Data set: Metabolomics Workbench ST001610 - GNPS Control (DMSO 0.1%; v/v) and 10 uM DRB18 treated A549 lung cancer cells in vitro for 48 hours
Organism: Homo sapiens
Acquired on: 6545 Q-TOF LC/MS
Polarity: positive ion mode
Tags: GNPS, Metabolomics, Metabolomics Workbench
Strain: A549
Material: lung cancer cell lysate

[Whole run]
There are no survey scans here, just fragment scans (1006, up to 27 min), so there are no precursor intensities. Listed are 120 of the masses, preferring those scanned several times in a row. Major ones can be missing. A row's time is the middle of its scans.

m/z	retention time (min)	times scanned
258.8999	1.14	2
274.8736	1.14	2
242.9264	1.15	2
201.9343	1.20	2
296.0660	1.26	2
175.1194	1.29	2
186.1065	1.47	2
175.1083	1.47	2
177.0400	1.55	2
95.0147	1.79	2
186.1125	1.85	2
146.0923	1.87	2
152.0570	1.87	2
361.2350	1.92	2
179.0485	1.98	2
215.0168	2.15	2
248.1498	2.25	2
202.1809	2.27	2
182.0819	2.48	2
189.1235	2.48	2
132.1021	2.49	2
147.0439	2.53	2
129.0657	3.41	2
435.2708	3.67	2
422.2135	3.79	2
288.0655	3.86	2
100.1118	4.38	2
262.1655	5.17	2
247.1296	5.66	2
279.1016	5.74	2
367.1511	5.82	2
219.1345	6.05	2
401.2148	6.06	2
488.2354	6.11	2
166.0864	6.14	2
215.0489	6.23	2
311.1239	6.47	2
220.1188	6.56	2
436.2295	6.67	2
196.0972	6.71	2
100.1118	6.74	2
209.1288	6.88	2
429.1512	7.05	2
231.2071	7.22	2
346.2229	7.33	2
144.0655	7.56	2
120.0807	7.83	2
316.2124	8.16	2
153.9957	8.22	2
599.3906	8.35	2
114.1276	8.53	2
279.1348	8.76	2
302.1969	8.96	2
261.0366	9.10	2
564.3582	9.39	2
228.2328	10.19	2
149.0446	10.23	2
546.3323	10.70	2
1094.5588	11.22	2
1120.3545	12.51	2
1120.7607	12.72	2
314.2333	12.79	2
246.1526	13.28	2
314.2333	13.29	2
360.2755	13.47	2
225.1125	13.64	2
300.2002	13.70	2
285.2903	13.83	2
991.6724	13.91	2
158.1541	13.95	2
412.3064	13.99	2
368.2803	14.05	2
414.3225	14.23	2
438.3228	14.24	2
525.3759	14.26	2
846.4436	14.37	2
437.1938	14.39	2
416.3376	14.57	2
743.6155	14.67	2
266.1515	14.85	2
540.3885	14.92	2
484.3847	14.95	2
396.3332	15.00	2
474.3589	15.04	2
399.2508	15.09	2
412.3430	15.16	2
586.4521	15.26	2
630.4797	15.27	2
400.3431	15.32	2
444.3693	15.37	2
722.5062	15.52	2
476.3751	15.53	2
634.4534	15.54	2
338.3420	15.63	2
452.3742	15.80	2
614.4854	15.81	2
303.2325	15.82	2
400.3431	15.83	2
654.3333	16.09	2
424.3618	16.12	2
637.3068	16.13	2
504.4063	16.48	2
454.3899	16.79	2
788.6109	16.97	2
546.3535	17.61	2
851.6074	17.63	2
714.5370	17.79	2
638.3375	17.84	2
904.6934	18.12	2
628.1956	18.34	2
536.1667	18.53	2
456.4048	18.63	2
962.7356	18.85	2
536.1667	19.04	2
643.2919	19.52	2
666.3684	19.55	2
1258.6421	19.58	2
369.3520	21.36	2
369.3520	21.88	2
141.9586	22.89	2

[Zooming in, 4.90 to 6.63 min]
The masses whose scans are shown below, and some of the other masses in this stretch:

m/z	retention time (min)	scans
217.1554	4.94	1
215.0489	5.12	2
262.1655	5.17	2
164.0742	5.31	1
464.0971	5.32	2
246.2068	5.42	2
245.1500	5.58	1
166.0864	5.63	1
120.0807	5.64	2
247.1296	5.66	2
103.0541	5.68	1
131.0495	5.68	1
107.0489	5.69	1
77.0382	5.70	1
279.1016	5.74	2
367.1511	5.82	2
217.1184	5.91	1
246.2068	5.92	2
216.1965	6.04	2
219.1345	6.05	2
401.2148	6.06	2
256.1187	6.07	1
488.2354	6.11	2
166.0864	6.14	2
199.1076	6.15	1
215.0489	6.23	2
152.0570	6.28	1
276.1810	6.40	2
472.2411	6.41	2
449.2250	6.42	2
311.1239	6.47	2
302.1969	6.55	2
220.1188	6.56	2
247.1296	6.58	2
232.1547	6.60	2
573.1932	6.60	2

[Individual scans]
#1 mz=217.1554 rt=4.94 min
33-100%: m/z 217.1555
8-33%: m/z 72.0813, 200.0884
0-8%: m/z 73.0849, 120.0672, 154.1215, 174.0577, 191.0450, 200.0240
Likely formula C10H20N2O3 ([M+H]+, ion C10H21N2O3+). A better scan would help confirm this. Confidence 0.88.
Fragment ions: m/z 72.0813 C4H10N+ loss of C6H11NO3 | m/z 120.0672 C7H8N2+• | m/z 154.1215 C9H16NO+ loss of CH5NO2 | m/z 217.1555 C10H21N2O3+ precursor
Candidates for C10H20N2O3 [M+H]+, with the chance of each: Valylvaline, CC(C)C(N)C(=O)NC(C(=O)O)C(C)C: 0.25 | 2-(2-aminopentanoylamino)-3-methylbutanoic acid, CCCC(N)C(=O)NC(C(=O)O)C(C)C: 0.05 | none of these: 0.70

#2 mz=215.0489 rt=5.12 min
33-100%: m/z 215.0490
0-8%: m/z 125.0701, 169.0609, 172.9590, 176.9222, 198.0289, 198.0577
Likely formula C8H10N2O3S ([M+H]+, ion C8H11N2O3S+). Confidence 0.82.
Fragment ions: m/z 125.0701 C6H9N2O+ loss of C2H2O2S | m/z 169.0609 C7H9N2O3+ loss of CH2S | m/z 215.0490 C8H11N2O3S+ precursor
Candidates for C8H10N2O3S [M+H]+, with the chance of each: Sulfacetamide, CC(=O)NS(=O)(=O)c1ccc(N)cc1: 0.15 | none of these: 0.85

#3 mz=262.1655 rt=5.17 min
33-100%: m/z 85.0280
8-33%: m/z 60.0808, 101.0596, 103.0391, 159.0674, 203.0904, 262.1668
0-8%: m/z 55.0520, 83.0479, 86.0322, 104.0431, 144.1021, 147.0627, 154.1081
Fragments are those of a acylcarnitine. Mass fits CAR 5:0;O, C12H23NO5, as [M+H]+. Only the carbons, unsaturation and extra oxygens of the chain are known.
Fragment ions: m/z 60.0808 C3H10N+ | m/z 85.0280 C4H5O2+ loss of C8H19NO3 | m/z 101.0596 C5H9O2+ loss of C7H15NO3 | m/z 103.0391 C4H7O3+ loss of C8H17NO2 | m/z 144.1021 C7H14NO2+ loss of C5H10O3 | m/z 203.0904 C9H15O5+ loss of C3H9N | m/z 262.1668 C12H24NO5+ precursor

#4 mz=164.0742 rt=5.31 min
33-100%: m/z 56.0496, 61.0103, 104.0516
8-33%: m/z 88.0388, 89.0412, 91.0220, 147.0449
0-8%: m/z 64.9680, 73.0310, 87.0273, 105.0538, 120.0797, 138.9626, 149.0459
Best ion formula, uncertain: C6H14NO2S+. The call may need more than this one scan. Confidence 0.67.
Fragment ions: m/z 56.0496 C3H6N+ loss of C3H8O2S | m/z 61.0103 C2H5S+ loss of C4H9NO2 | m/z 88.0388 C3H6NO2+ loss of C3H8S | m/z 89.0412 C4H9S+ loss of C2H5NO2 | m/z 91.0220 C3H7OS+ loss of C3H7NO

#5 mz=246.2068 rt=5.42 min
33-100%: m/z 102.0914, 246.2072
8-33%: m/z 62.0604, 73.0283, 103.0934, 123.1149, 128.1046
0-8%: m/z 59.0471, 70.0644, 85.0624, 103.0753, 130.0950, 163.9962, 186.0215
Candidate ion formulas, none certain: C13H28NO3+ 0.50. If C13H28NO3+: peaks explained: 103.0753 C5H11O2+, 102.0914 C5H12NO+, 73.0283 C3H5O2+, 70.0644 C4H8N+, 62.0604 C2H8NO+.

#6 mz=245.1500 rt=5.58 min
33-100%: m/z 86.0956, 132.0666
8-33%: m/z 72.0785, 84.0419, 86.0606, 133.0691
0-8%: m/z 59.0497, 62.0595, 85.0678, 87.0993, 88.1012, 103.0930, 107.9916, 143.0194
Ion formula C11H21N2O4+; adduct and structure open. A better scan would help confirm this.

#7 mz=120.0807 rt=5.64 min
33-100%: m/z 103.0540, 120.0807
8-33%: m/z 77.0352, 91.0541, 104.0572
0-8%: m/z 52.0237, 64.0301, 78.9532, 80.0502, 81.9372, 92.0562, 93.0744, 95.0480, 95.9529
Ion formula C8H10N+; adduct and structure open. Possibly formed in the source. Confidence 0.96.
Fragment ions: m/z 80.0502 C5H6N+ loss of C3H4 | m/z 91.0541 C7H7+ loss of CH3N | m/z 103.0540 C8H7+ loss of NH3 | m/z 120.0807 C8H10N+ precursor

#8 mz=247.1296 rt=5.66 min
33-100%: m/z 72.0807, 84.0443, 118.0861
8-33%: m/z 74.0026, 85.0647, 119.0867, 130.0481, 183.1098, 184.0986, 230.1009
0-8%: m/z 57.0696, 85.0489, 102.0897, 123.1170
Tentatively gamma-glutamylvaline, CC(C)C(NC(=O)CCC(N)C(=O)O)C(=O)O (C10H18N2O5, [M+H]+). Confidence 0.67. Class: Carboxylic acids and derivatives.
Fragment ions: m/z 57.0696 C4H9+ loss of C6H10N2O5 | m/z 72.0807 C4H10N+ loss of C6H9NO5 | m/z 84.0443 C4H6NO+ loss of C6H13NO4 | m/z 85.0647 C5H9O+ loss of C5H10N2O4 | m/z 118.0861 C5H12NO2+ loss of C5H7NO3 | m/z 123.1170 C9H15+ loss of CH4N2O5 | m/z 230.1009 C10H16NO5+ loss of NH3
Candidates for C10H18N2O5 [M+H]+, with the chance of each: gamma-glutamylvaline, CC(C)C(NC(=O)CCC(N)C(=O)O)C(=O)O: 0.67 | 2-amino-5-[[(1S)-1-carboxybutyl]amino]-5-oxopentanoic acid, CCCC(NC(=O)CCC(N)C(=O)O)C(=O)O: 0.04 | none of these: 0.29

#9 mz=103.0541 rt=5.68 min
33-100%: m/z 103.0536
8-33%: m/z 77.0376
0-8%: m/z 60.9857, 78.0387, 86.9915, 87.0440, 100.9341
Best ion formula, uncertain: C8H7+. A better scan would help confirm this. Confidence 0.89.
Fragment ions: m/z 77.0376 C6H5+ loss of C2H2 | m/z 103.0536 C8H7+ precursor

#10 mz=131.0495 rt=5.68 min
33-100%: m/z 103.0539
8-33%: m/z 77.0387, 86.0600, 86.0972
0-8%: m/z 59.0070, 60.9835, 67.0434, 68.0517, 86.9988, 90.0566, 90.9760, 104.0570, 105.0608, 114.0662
Neutral losses: CO to 103.0539. Low-mass fragments fit 103.0539 C8H7+, 77.0387 C6H5+.

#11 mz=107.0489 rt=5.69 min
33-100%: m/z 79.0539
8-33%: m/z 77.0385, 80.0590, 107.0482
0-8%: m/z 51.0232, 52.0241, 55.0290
Best ion formula, uncertain: C7H7O+. Confidence 0.81.
Fragment ions: m/z 77.0385 C6H5+ loss of CH2O | m/z 79.0539 C6H7+ loss of CO | m/z 107.0482 C7H7O+ precursor

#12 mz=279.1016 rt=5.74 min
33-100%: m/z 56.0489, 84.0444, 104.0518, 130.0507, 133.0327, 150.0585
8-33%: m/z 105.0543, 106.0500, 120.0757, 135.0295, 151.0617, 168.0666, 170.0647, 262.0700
Likely gamma-Glutamylmethionine, CSCCC(NC(=O)CCC(N)C(=O)O)C(=O)O or a close isomer (C10H18N2O5S, [M+H]+). Confidence 0.75. Class: Carboxylic acids and derivatives. A better scan would help confirm this.
Fragment ions: m/z 56.0489 C3H6N+ | m/z 84.0444 C4H6NO+ loss of C6H13NO4S | m/z 104.0518 C4H10NS+ loss of C6H9NO5 | m/z 106.0500 C3H8NO3+ loss of C7H11NO2S | m/z 135.0295 C4H7O5+ loss of C6H12N2S | m/z 150.0585 C5H12NO2S+ loss of C5H7NO3
Candidates for C10H18N2O5S [M+H]+, with the chance of each: gamma-Glutamylmethionine, CSCCC(NC(=O)CCC(N)C(=O)O)C(=O)O: 0.40 | none of these: 0.60

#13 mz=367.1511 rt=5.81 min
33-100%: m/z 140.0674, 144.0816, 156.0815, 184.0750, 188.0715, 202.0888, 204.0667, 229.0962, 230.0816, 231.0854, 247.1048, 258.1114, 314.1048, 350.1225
Neutral losses: NH3 to 350.1225.

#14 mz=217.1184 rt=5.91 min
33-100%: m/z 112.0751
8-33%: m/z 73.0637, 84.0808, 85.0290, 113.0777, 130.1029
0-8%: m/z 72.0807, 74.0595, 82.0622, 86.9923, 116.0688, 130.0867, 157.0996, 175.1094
Likely formula C9H16N2O4 ([M+H]+, ion C9H17N2O4+). Confidence 0.81. Class: Carboxylic acids and derivatives. A better scan would help confirm this.
Fragment ions: m/z 72.0807 C4H10N+ loss of C5H7NO4 | m/z 73.0637 C4H9O+ loss of C5H8N2O3 | m/z 74.0595 C3H8NO+ loss of C6H9NO3 | m/z 84.0808 C5H10N+ loss of C4H7NO4 | m/z 85.0290 C4H5O2+ loss of C5H12N2O2 | m/z 112.0751 C6H10NO+ loss of C3H7NO3 | m/z 130.0867 C6H12NO2+ loss of C3H5NO2
Candidates for C9H16N2O4 [M+H]+, with the chance of each: 2,5-Bis(acetylamino)pentanoic acid, CC(=O)NCCCC(NC(C)=O)C(=O)O: 0.15 | none of these: 0.85

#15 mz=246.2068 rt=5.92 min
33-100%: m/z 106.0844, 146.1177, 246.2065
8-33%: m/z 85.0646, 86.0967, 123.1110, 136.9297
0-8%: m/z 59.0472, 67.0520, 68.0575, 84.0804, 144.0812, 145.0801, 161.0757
Likely formula C13H27NO3 ([M+H]+, ion C13H28NO3+).

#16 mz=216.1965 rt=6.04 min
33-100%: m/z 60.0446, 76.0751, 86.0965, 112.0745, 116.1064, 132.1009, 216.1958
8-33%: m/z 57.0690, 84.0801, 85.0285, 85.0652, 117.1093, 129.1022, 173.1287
Ion formula C12H26NO2+; adduct and structure open. Confidence 0.97.
Fragment ions: m/z 57.0690 C4H9+ loss of C8H17NO2 | m/z 60.0446 C2H6NO+ loss of C10H20O | m/z 76.0751 C3H10NO+ loss of C9H16O | m/z 84.0801 C5H10N+ loss of C7H16O2 | m/z 85.0285 C4H5O2+ | m/z 85.0652 C5H9O+ loss of C7H17NO | m/z 86.0965 C5H12N+ loss of C7H14O2 | m/z 116.1064 C6H14NO+ loss of C6H12O | m/z 132.1009 C6H14NO2+ loss of C6H12 | m/z 216.1958 C12H26NO2+ precursor

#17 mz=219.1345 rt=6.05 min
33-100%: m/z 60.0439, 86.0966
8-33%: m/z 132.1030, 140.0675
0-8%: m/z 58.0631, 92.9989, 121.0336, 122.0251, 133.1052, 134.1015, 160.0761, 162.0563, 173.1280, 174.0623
Likely formula C9H18N2O4 ([M+H]+, ion C9H19N2O4+). Confidence 0.93. Class: Carboxylic acids and derivatives. A better scan would help confirm this.
Fragment ions: m/z 60.0439 C2H6NO+ loss of C7H13NO3 | m/z 86.0966 C5H12N+ loss of C4H7NO4 | m/z 173.1280 C8H17N2O2+ loss of CH2O2

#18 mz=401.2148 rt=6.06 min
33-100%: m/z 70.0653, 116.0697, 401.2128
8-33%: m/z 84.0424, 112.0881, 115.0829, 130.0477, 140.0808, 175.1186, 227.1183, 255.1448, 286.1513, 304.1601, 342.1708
Likely formula C16H28N6O6 ([M+H]+, ion C16H29N6O6+). Confidence 0.89. Class: Polypeptides. A better scan would help confirm this.
Fragment ions: m/z 70.0653 C4H8N+ | m/z 116.0697 C5H10NO2+ | m/z 140.0808 C6H10N3O+ | m/z 175.1186 C6H15N4O2+ | m/z 227.1183 C14H15N2O+ | m/z 255.1448 C11H19N4O3+ loss of C5H10N2O3 | m/z 286.1513 C11H20N5O4+ loss of C5H9NO2 | m/z 304.1601 C11H22N5O5+ loss of C5H7NO | m/z 401.2128 C16H29N6O6+ precursor

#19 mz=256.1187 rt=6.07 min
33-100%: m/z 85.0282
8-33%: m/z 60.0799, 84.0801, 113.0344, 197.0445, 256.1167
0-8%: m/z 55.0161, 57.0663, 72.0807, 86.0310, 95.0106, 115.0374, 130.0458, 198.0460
Tentatively 2-furoylcarnitine, C[N+](C)(C)CC(CC(=O)[O-])OC(=O)c1ccco1 (C12H17NO5, [M+H]+). Confidence 0.62.
Fragment ions: m/z 60.0799 C3H10N+ loss of C9H8O5 | m/z 84.0801 C5H10N+ loss of C7H8O5 | m/z 85.0282 C4H5O2+ loss of C8H13NO3 | m/z 197.0445 C9H9O5+ loss of C3H9N | m/z 256.1167 C12H18NO5+ precursor
Candidates for C12H17NO5 [M+H]+, with the chance of each: 2-furoylcarnitine, C[N+](C)(C)CC(CC(=O)[O-])OC(=O)c1ccco1: 0.62 | none of these: 0.38

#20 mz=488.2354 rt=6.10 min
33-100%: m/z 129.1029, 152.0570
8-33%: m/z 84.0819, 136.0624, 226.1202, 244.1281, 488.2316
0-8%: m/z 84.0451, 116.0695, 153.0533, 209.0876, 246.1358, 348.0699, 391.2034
Likely formula C20H33N5O9 ([M+H]+, ion C20H34N5O9+). Confidence 0.93. Class: Polypeptides.
Fragment ions: m/z 84.0451 C4H6NO+ | m/z 116.0695 C5H10NO2+ | m/z 129.1029 C6H13N2O+ | m/z 136.0624 C5H6N5+ | m/z 152.0570 C5H6N5O+ | m/z 209.0876 C5H13N4O5+ | m/z 244.1281 C10H18N3O4+ | m/z 488.2316 C20H34N5O9+ precursor
Candidates for C20H33N5O9 [M+H]+, with the chance of each: Ac-SDKP, CC(=O)NC(CO)C(=O)NC(CC(=O)O)C(=O)NC(CCCCN)C(=O)N1CCCC1C(=O)O: 0.50 | NCCCCC(NC(=O)C(CC(=O)O)NC(=O)C(N)CCC(=O)O)C(=O)N1CCCC1C(=O)O (in silico): 0.06 | none of these: 0.44

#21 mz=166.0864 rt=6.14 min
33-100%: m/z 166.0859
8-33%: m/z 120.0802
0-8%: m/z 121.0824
Likely Phenylalanine, NC(Cc1ccccc1)C(=O)O (C9H11NO2, [M+H]+). Confidence 0.82. Class: Carboxylic acids and derivatives. A better scan would help confirm this.
Fragment ions: m/z 120.0802 C8H10N+ phenylalanine immonium | m/z 166.0859 C9H12NO2+ precursor
Candidates for C9H11NO2 [M+H]+, with the chance of each: Phenylalanine, NC(Cc1ccccc1)C(=O)O: 0.82 | none of these: 0.18

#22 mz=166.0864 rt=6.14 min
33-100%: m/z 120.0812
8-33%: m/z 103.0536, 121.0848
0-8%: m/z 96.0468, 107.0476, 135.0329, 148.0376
Best ion formula, uncertain: C9H12NO2+. Possibly formed in the source. Confidence 0.64.
Fragment ions: m/z 103.0536 C8H7+ loss of CH5NO2 | m/z 120.0812 C8H10N+ loss of CH2O2

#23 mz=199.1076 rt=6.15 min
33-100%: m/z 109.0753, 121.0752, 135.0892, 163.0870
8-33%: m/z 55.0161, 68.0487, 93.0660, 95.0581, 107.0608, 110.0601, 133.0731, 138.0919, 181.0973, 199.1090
Likely formula C9H14N2O3 ([M+H]+, ion C9H15N2O3+). Confidence 0.85. Class: Diazines.
Fragment ions: m/z 68.0487 C4H6N+ loss of C5H9NO3 | m/z 93.0660 C2H9N2O2+ loss of C7H6O | m/z 107.0608 C6H7N2+ loss of C3H8O3 | m/z 109.0753 C6H9N2+ loss of C3H6O3 | m/z 110.0601 C6H8NO+ loss of C3H7NO2 | m/z 121.0752 C7H9N2+ loss of C2H6O3 | m/z 138.0919 C8H12NO+ loss of CH3NO2 | m/z 163.0870 C9H11N2O+ loss of 2 H2O | m/z 181.0973 C9H13N2O2+ loss of H2O | m/z 199.1090 C9H15N2O3+ precursor
Candidates for C9H14N2O3 [M+H]+, with the chance of each: 2-Methyl-3-(2',3',4'-trihydroxybutyl)pyrazine, Cc1nccnc1CC(O)C(O)CO: 0.39 | 4-(6-methylpyrazin-2-yl)butane-1,2,3-triol, Cc1cncc(CC(O)C(O)CO)n1: 0.14 | none of these: 0.47

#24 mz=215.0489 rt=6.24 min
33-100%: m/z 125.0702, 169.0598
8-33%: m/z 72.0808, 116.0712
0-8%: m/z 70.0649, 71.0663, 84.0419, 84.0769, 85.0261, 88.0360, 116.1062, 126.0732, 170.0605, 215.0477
Best ion formula, uncertain: C8H11N2O3S+. Confidence 0.80.
Fragment ions: m/z 70.0649 C4H8N+ loss of C4H3NO3S | m/z 116.0712 C5H10NO2+ loss of C3HNOS | m/z 125.0702 C6H9N2O+ loss of C2H2O2S | m/z 169.0598 C7H9N2O3+ loss of CH2S | m/z 215.0477 C8H11N2O3S+ precursor

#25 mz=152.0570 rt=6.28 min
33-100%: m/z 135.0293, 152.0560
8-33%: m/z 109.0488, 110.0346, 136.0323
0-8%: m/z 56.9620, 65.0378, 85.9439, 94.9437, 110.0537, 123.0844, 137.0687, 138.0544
Ion formula C5H6N5O+; adduct and structure open. Confidence 0.98. Class: Imidazopyrimidines. A better scan would help confirm this.
Fragment ions: m/z 110.0346 C4H4N3O+ loss of CH2N2 | m/z 135.0293 C5H3N4O+ loss of NH3 | m/z 152.0560 C5H6N5O+ precursor

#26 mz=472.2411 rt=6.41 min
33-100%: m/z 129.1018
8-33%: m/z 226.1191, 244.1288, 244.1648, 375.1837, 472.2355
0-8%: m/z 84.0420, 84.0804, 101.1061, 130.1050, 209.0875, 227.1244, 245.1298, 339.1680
Tentatively CC(=O)NC(C)C(=O)NC(CC(=O)O)C(=O)NC(CCCCN)C(=O)N1CCCC1C(=O)O or a related isomer (C20H33N5O8, [M+H]+). Confidence 0.52. Class: Carboxylic acids and derivatives.
Fragment ions: m/z 84.0804 C5H10N+ | m/z 129.1018 C6H13N2O+ | m/z 209.0875 C5H13N4O5+ | m/z 226.1191 C10H16N3O3+ | m/z 244.1288 C10H18N3O4+ | m/z 244.1648 C11H22N3O3+ | m/z 472.2355 C20H34N5O8+ precursor

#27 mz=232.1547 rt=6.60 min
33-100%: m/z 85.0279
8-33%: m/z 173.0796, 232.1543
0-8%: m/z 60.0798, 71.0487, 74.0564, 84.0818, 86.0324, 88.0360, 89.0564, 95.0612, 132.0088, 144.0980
Best ion formula, uncertain: C11H22NO4+. The call may need more than this one scan. Confidence 0.64.
Fragment ions: m/z 60.0798 C3H10N+ loss of C8H12O4 | m/z 85.0279 C4H5O2+ loss of C7H17NO2 | m/z 173.0796 C8H13O4+ loss of C3H9N | m/z 232.1543 C11H22NO4+ precursor

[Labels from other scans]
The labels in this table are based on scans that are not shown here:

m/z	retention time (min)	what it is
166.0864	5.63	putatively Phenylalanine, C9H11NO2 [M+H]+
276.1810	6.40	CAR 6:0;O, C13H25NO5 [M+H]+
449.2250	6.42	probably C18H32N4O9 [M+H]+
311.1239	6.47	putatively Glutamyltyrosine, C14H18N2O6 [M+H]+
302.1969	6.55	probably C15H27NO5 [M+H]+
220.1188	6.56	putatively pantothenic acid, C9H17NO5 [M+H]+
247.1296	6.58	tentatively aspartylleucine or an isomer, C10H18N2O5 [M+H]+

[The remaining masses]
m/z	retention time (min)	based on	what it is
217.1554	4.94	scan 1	probably C10H20N2O3 [M+H]+
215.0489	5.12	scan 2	probably C8H10N2O3S [M+H]+
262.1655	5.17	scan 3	CAR 5:0;O, C12H23NO5 [M+H]+
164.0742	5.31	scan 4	tentatively C6H14NO2S+
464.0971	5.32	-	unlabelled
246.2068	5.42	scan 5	unlabelled
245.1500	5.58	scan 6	probably C11H21N2O4+
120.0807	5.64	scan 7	probably C8H10N+
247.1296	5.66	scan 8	tentatively gamma-glutamylvaline, C10H18N2O5 [M+H]+
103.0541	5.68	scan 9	tentatively C8H7+
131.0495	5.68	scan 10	unlabelled
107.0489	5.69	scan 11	tentatively C7H7O+
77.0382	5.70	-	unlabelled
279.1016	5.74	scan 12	likely gamma-Glutamylmethionine or an isomer, C10H18N2O5S [M+H]+
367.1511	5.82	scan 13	unlabelled
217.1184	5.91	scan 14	probably C9H16N2O4 [M+H]+
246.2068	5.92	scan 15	probably C13H27NO3 [M+H]+
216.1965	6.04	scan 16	C12H26NO2+
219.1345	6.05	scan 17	probably C9H18N2O4 [M+H]+
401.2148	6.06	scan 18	probably C16H28N6O6 [M+H]+
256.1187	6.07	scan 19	tentatively 2-furoylcarnitine, C12H17NO5 [M+H]+
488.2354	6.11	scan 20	probably C20H33N5O9 [M+H]+
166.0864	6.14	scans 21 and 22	likely Phenylalanine, C9H11NO2 [M+H]+
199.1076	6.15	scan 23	probably C9H14N2O3 [M+H]+
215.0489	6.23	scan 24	tentatively C8H11N2O3S+
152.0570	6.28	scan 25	probably C5H6N5O+
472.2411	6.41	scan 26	tentatively CC(=O)NC(C)C(=O)NC(CC(=O)O)C(=O)NC(CCCCN)C(=O)N1CCCC1C(=O)O or an isomer, C20H33N5O8 [M+H]+
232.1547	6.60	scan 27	tentatively C11H22NO4+
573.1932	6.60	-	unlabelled